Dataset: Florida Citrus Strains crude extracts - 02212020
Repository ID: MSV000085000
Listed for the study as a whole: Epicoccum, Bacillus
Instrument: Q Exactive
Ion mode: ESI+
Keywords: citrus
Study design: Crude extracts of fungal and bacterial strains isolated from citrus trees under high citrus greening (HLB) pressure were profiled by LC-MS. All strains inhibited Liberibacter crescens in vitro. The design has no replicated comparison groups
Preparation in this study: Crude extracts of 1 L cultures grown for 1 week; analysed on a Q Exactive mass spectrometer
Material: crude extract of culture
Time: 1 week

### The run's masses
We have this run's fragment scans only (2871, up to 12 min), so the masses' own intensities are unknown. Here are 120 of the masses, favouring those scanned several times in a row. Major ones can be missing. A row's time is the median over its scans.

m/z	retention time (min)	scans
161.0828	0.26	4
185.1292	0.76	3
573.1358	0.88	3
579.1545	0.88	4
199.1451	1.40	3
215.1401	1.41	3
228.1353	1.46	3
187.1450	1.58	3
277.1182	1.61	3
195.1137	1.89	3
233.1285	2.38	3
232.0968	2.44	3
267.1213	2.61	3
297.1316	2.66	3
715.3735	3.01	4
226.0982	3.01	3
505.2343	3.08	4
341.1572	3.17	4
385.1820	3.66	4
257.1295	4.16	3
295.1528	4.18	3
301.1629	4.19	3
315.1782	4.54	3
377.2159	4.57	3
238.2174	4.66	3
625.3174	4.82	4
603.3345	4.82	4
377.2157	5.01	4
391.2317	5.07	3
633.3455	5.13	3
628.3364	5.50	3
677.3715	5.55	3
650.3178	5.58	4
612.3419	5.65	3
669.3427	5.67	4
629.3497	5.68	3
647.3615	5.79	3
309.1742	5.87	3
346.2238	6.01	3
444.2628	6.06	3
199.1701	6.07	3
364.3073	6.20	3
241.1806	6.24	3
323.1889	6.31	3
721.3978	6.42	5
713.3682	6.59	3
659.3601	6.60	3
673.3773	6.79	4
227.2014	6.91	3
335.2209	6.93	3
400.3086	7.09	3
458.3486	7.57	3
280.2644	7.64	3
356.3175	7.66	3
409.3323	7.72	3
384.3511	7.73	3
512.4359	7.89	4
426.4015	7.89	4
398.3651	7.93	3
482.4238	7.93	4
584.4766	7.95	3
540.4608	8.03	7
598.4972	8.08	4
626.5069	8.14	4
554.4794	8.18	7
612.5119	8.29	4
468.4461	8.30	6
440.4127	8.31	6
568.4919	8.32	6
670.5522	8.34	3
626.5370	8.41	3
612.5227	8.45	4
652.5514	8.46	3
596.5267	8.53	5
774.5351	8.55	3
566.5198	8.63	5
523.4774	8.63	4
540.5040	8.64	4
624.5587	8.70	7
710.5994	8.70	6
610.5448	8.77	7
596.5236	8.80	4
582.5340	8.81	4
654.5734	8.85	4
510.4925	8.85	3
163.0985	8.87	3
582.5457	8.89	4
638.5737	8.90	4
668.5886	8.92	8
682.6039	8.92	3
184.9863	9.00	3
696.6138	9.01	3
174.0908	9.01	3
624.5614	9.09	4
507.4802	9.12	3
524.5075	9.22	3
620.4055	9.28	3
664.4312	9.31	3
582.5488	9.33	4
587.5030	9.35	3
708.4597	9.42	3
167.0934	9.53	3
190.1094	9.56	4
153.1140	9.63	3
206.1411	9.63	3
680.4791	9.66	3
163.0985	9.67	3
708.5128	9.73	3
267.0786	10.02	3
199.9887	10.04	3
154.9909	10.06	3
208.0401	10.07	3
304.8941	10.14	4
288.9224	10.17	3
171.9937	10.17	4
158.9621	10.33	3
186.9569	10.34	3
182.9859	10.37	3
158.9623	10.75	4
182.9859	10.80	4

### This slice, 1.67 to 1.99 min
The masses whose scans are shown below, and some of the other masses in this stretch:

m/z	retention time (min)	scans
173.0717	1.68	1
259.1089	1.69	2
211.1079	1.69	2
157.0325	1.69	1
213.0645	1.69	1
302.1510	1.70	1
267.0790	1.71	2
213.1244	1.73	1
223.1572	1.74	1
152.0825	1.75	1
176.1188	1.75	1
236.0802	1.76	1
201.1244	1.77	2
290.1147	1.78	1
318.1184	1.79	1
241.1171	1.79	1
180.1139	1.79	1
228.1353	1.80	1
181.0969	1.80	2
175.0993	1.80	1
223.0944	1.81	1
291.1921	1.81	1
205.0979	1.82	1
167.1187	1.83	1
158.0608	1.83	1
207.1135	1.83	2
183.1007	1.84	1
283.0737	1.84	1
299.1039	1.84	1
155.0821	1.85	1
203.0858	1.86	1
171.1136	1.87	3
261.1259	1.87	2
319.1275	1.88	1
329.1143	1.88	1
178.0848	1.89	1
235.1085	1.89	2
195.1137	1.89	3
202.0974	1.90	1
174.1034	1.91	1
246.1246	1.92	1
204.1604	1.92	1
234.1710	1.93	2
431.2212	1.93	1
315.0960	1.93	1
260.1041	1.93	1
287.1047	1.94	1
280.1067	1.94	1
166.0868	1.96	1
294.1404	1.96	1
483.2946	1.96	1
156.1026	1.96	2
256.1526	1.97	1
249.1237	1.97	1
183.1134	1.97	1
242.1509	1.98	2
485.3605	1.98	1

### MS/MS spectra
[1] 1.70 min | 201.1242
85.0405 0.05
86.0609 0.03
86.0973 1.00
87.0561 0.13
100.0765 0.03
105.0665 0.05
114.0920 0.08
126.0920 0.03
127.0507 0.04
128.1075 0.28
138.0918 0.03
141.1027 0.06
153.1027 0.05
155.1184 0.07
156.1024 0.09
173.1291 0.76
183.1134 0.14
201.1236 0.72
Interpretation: Composition C9H17N2O3+; not identified further. Class: Carboxylic acids and derivatives.
Peak formulas, by exact mass:
- 85.0405 C3H5N2O+
- 86.0973 C5H12N+
- 87.0561 C3H7N2O+
- 105.0665 C3H9N2O2+
- 114.0920 C6H12NO+
- 127.0507 C5H7N2O2+
- 128.1075 C7H14NO+
- 141.1027 C7H13N2O+
- 153.1027 C8H13N2O+
- 155.1184 C8H15N2O+
- 156.1024 C8H14NO2+
- 173.1291 C8H17N2O2+
- 183.1134 C9H15N2O2+
- 201.1236 precursor

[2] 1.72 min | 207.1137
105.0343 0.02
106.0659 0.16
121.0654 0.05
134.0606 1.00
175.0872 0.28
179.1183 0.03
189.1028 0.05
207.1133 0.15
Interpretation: Composition C11H15N2O2+; not identified further.
Peak formulas, by exact mass:
- 106.0659 C7H8N+
- 121.0654 C8H9O+
- 134.0606 C8H8NO+
- 175.0872 C10H11N2O+
- 189.1028 C11H13N2O+
- 207.1133 precursor

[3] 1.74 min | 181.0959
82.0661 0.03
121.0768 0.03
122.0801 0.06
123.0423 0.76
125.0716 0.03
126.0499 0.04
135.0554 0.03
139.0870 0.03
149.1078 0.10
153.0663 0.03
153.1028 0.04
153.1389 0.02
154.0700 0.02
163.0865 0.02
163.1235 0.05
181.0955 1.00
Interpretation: Low-mass fragments fit 153.1028 C8H13N2O+, 149.1078 C9H13N2+.

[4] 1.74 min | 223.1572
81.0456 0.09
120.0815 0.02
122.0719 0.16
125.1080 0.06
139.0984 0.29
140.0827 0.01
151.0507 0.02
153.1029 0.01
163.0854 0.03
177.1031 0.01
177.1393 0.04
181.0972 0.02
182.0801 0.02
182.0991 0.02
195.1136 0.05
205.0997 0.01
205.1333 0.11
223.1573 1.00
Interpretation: Low-mass fragments fit 139.0984 C6H11N4+, 125.1080 C7H13N2+, 122.0719 C6H8N3+, 120.0815 C8H10N+, 81.0456 C4H5N2+.

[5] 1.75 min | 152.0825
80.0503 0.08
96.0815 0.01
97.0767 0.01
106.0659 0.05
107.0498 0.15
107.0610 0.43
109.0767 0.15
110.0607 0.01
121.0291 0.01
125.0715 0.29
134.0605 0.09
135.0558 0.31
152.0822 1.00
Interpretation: Composition C7H10N3O+; not identified further.
Peak formulas, by exact mass:
- 80.0503 C5H6N+
- 107.0610 C6H7N2+
- 109.0767 C6H9N2+
- 125.0715 C6H9N2O+
- 135.0558 C7H7N2O+
- 152.0822 precursor

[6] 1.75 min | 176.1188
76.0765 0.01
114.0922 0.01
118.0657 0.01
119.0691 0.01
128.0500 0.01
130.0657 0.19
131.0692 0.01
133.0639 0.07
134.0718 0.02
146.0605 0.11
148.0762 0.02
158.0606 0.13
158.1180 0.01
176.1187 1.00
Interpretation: Likely formula C10H13N3 ([M+H]+, ion C10H14N3+).
Peak formulas, by exact mass:
- 130.0657 C9H8N+
- 133.0639 C7H7N3+•
- 134.0718 C7H8N3+
- 176.1187 precursor

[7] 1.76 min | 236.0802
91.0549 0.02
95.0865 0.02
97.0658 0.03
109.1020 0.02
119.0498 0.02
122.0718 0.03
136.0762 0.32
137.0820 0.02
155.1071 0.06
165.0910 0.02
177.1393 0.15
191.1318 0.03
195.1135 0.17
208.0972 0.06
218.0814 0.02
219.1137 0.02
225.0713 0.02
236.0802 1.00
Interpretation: Low-mass fragments fit 122.0718 C6H8N3+, 97.0658 C6H9O+.

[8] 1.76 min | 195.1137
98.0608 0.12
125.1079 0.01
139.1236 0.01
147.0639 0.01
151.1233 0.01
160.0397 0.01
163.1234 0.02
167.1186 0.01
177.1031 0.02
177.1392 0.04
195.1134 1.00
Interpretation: Composition C10H15N2O2+; not identified further.
Peak formulas, by exact mass:
- 98.0608 C5H8NO+
- 125.1079 C7H13N2+
- 139.1236 C8H15N2+
- 151.1233 C9H15N2+
- 167.1186 C9H15N2O+
- 177.1031 C10H13N2O+
- 195.1134 precursor

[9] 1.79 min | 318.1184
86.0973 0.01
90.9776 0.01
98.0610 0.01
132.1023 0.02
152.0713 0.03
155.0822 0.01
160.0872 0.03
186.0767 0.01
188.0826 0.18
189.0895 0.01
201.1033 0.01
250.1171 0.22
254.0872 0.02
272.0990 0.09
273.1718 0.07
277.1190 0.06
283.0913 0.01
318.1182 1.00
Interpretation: Low-mass fragments fit 160.0872 C9H10N3+, 152.0713 C8H10NO2+, 132.1023 C6H14NO2+.

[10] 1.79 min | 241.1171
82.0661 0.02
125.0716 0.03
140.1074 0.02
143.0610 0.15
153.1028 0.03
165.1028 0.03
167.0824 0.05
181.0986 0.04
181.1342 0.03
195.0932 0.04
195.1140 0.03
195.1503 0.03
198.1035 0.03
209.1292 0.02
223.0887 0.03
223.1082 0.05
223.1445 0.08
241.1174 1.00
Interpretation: Low-mass fragments fit 167.0824 C8H11N2O2+, 165.1028 C9H13N2O+, 153.1028 C8H13N2O+, 140.1074 C8H14NO+, 125.0716 C6H9N2O+, 82.0661 C5H8N+.

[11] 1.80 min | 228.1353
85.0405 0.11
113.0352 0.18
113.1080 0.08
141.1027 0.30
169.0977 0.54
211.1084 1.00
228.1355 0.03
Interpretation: Likely formula C10H17N3O3 ([M+H]+, ion C10H18N3O3+). Class: Carboxylic acids and derivatives.
Candidates for C10H17N3O3 [M+H]+, with the chance of each:
- Cordycedipeptide A, CCC(C)C1NC(=O)C(CC(N)=O)NC1=O (31%)
- CC(C)CC1NC(=O)C(CC(N)=O)NC1=O (20%)
- not listed (49%)
Peak formulas, by exact mass:
- 85.0405 C3H5N2O+
- 113.0352 C4H5N2O2+
- 113.1080 C6H13N2+
- 141.1027 C7H13N2O+
- 169.0977 C8H13N2O2+
- 211.1084 C10H15N2O3+
- 228.1355 precursor

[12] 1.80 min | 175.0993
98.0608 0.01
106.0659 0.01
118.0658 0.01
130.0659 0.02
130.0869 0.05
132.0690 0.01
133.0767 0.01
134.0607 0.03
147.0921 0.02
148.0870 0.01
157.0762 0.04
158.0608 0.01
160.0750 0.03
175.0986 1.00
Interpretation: Low-mass fragments fit 148.0870 C8H10N3+, 147.0921 C9H11N2+, 133.0767 C8H9N2+, 130.0659 C9H8N+, 118.0658 C8H8N+, 106.0659 C7H8N+, 98.0608 C5H8NO+. Often a marker: 130.0659 (indole methylene); isomers are possible.

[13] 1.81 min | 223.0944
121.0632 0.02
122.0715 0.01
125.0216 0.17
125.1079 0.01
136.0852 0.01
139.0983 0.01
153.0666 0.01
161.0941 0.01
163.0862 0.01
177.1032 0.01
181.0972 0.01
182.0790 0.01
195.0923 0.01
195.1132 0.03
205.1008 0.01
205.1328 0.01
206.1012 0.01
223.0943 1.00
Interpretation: Tentative composition C10H16NaO4+. This ion alone may not settle the call.
Peak formulas, by exact mass:
- 121.0632 C6H10NaO+
- 125.0216 C4H6NaO3+
- 223.0943 precursor

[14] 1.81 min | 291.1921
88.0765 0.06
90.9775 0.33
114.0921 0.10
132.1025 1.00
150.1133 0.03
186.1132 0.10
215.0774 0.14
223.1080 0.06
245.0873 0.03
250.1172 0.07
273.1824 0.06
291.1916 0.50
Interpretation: Likely formula C13H26N2O5 ([M+H]+, ion C13H27N2O5+).
Peak formulas, by exact mass:
- 88.0765 C4H10NO+
- 114.0921 C6H12NO+
- 132.1025 C6H14NO2+
- 186.1132 C9H16NO3+
- 273.1824 C13H25N2O4+
- 291.1916 precursor

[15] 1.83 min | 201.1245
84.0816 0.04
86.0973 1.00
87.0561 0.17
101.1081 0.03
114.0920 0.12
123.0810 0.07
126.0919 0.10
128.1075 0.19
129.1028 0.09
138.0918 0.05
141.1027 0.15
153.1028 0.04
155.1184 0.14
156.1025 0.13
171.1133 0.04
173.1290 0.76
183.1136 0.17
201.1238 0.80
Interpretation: Composition C9H17N2O3+; not identified further. Class: Carboxylic acids and derivatives.
Peak formulas, by exact mass:
- 86.0973 C5H12N+
- 87.0561 C3H7N2O+
- 114.0920 C6H12NO+
- 123.0810 C8H11O+
- 126.0919 C7H12NO+
- 128.1075 C7H14NO+
- 129.1028 C6H13N2O+
- 138.0918 C8H12NO+
- 141.1027 C7H13N2O+
- 155.1184 C8H15N2O+
- 156.1025 C8H14NO2+
- 173.1290 C8H17N2O2+
- 183.1136 C9H15N2O2+
- 201.1238 precursor

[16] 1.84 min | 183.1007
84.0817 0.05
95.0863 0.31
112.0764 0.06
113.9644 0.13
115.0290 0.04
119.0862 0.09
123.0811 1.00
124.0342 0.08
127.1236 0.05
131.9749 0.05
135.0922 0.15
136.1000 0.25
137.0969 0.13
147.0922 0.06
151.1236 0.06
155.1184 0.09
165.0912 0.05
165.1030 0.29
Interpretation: Low-mass fragments fit 137.0969 C9H13O+, 135.0922 C8H11N2+, 123.0811 C8H11O+, 119.0862 C9H11+, 112.0764 C6H10NO+, 95.0863 C7H11+.

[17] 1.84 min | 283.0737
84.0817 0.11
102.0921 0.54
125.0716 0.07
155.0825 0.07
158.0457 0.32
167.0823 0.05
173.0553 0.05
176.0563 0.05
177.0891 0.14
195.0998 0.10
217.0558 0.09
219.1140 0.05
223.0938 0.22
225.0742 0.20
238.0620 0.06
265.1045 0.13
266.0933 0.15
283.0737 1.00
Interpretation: Low-mass fragments fit 167.0823 C8H11N2O2+, 158.0457 C6H8NO4+, 155.0825 C7H11N2O2+, 125.0716 C6H9N2O+, 102.0921 C5H12NO+, 84.0817 C5H10N+. Often a marker: 84.0817 (lysine or pipecolate immonium); isomers are possible.

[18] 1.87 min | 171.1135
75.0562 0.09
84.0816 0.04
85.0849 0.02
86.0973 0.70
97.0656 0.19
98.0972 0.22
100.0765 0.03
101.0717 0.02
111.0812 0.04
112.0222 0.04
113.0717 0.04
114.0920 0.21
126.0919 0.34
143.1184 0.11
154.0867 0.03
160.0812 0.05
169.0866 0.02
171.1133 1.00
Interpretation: Composition C8H15N2O2+; not identified further. Class: Carboxylic acids and derivatives.
Peak formulas, by exact mass:
- 75.0562 C2H7N2O+
- 84.0816 C5H10N+
- 86.0973 C5H12N+
- 97.0656 C6H9O+
- 98.0972 C6H12N+
- 100.0765 C5H10NO+
- 111.0812 C7H11O+
- 113.0717 C5H9N2O+
- 114.0920 C6H12NO+
- 126.0919 C7H12NO+
- 143.1184 C7H15N2O+
- 171.1133 precursor

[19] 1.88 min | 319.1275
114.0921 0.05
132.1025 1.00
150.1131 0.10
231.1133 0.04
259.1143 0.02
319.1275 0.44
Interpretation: Low-mass fragments fit 150.1131 C6H16NO3+, 132.1025 C6H14NO2+, 114.0921 C6H12NO+. Candidate ion formulas, none certain: C14H20N2NaO5+, score 0.09.

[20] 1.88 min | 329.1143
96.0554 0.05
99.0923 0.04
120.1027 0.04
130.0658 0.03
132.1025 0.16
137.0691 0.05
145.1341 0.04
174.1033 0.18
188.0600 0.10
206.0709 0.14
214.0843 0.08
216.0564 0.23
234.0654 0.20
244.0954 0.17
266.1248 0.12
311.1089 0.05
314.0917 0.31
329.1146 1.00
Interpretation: Low-mass fragments fit 174.1033 C10H12N3+, 145.1341 C7H17N2O+, 132.1025 C6H14NO2+, 130.0658 C9H8N+, 120.1027 C5H14NO2+, 99.0923 C5H11N2+.

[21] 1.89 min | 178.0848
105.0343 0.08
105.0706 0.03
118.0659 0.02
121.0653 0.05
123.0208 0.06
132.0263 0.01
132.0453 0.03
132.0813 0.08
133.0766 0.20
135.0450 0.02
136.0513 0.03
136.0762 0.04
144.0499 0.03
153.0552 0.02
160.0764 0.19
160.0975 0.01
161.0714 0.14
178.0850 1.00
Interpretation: Composition C8H13NNaO2+; not identified further. This ion alone may not settle the call.

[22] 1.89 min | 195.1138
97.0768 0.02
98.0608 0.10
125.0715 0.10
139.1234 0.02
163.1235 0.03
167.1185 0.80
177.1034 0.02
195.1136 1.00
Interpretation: Composition C10H15N2O2+; not identified further.
Peak formulas, by exact mass:
- 98.0608 C5H8NO+
- 125.0715 C6H9N2O+
- 167.1185 C9H15N2O+
- 195.1136 precursor

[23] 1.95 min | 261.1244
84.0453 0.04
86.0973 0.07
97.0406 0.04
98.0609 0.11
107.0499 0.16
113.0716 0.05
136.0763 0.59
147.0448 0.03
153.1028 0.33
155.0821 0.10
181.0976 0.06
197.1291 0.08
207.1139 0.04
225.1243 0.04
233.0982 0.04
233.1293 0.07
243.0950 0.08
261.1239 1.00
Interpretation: [M+H]+ of C14H16N2O3: cyclo(tyrosyl-prolyl), O=C1NC(Cc2ccc(O)cc2)C(=O)N2CCCC12, or an isomer much like it. Class: Carboxylic acids and derivatives.
Candidates for C14H16N2O3 [M+H]+, with the chance of each:
- cyclo(tyrosyl-prolyl), O=C1NC(Cc2ccc(O)cc2)C(=O)N2CCCC12 (21%)
- O=C1NC2CCCN(C2=O)C1Cc1ccc(O)cc1 (5%)
- not listed (74%)
Peak formulas, by exact mass:
- 84.0453 C4H6NO+
- 86.0973 C5H12N+
- 97.0406 C4H5N2O+
- 98.0609 C5H8NO+
- 107.0499 C7H7O+
- 113.0716 C5H9N2O+
- 136.0763 C8H10NO+
- 147.0448 C9H7O2+
- 153.1028 C8H13N2O+
- 155.0821 C7H11N2O2+
- 181.0976 C9H13N2O2+
- 207.1139 C11H15N2O2+
- 233.1293 C13H17N2O2+
- 261.1239 precursor

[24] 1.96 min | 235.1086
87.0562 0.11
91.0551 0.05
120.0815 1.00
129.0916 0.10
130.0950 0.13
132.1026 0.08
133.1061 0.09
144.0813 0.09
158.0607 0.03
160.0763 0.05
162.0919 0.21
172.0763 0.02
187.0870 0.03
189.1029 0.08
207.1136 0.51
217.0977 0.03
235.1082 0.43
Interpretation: Tentatively CYCLO(-PHE-SER), O=C1NC(Cc2ccccc2)C(=O)NC1CO or a related isomer (C12H14N2O3, [M+H]+). Class: Carboxylic acids and derivatives.
Peak formulas, by exact mass:
- 87.0562 C3H7N2O+
- 91.0551 C7H7+
- 120.0815 C8H10N+
- 144.0813 C10H10N+
- 160.0763 C10H10NO+
- 162.0919 C10H12NO+
- 189.1029 C11H13N2O+
- 207.1136 C11H15N2O2+
- 235.1082 precursor

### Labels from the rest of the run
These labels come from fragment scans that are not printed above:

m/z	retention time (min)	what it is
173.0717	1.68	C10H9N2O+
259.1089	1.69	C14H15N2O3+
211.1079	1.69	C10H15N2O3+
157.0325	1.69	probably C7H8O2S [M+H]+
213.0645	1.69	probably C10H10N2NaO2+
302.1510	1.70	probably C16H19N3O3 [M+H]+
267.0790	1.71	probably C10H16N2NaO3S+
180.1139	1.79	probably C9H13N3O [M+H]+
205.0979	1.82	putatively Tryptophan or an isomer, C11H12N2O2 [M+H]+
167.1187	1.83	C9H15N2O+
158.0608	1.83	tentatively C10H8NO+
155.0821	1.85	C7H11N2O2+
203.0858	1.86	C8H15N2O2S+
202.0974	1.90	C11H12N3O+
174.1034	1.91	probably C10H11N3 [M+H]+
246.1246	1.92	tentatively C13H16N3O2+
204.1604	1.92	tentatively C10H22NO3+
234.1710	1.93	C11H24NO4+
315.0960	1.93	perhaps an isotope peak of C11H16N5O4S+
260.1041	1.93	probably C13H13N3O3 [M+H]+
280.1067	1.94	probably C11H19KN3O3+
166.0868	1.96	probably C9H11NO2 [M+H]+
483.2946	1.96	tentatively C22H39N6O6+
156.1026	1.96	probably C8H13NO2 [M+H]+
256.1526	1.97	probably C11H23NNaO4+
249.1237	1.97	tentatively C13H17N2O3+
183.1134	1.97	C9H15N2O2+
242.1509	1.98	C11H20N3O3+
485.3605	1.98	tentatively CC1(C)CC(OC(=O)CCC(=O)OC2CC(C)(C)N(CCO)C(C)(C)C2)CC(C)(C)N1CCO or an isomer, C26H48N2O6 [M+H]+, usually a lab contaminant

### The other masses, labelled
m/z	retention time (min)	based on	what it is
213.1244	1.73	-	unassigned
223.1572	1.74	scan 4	unassigned
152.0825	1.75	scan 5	C7H10N3O+
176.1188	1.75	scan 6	probably C10H13N3 [M+H]+
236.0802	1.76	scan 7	unassigned
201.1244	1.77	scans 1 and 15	C9H17N2O3+
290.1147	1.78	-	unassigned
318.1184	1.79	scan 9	unassigned
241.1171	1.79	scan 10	unassigned
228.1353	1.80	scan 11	probably C10H17N3O3 [M+H]+
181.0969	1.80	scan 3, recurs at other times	unassigned (perhaps background, or a peak's tail)
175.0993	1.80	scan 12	unassigned
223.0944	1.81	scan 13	tentatively C10H16NaO4+
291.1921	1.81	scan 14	probably C13H26N2O5 [M+H]+
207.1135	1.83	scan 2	C11H15N2O2+
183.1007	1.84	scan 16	unassigned
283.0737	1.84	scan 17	unassigned
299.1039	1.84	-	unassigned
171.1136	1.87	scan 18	C8H15N2O2+
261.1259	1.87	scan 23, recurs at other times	cyclo(tyrosyl-prolyl) or an isomer, C14H16N2O3 [M+H]+ (perhaps background, or a peak's tail)
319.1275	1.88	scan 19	unassigned
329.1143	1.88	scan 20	unassigned
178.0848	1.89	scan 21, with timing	probably [M+Na]+ of the molecule that gives 156.1026 (C8H13NO2)
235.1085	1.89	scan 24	tentatively CYCLO(-PHE-SER) or an isomer, C12H14N2O3 [M+H]+
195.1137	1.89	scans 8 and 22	C10H15N2O2+
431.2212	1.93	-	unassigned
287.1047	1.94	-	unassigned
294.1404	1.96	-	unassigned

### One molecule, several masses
- At 1.96 min, 2 masses probably come from one molecule, C8H13NO2: 156.1026 [M+H]+ and 178.0848 [M+Na]+.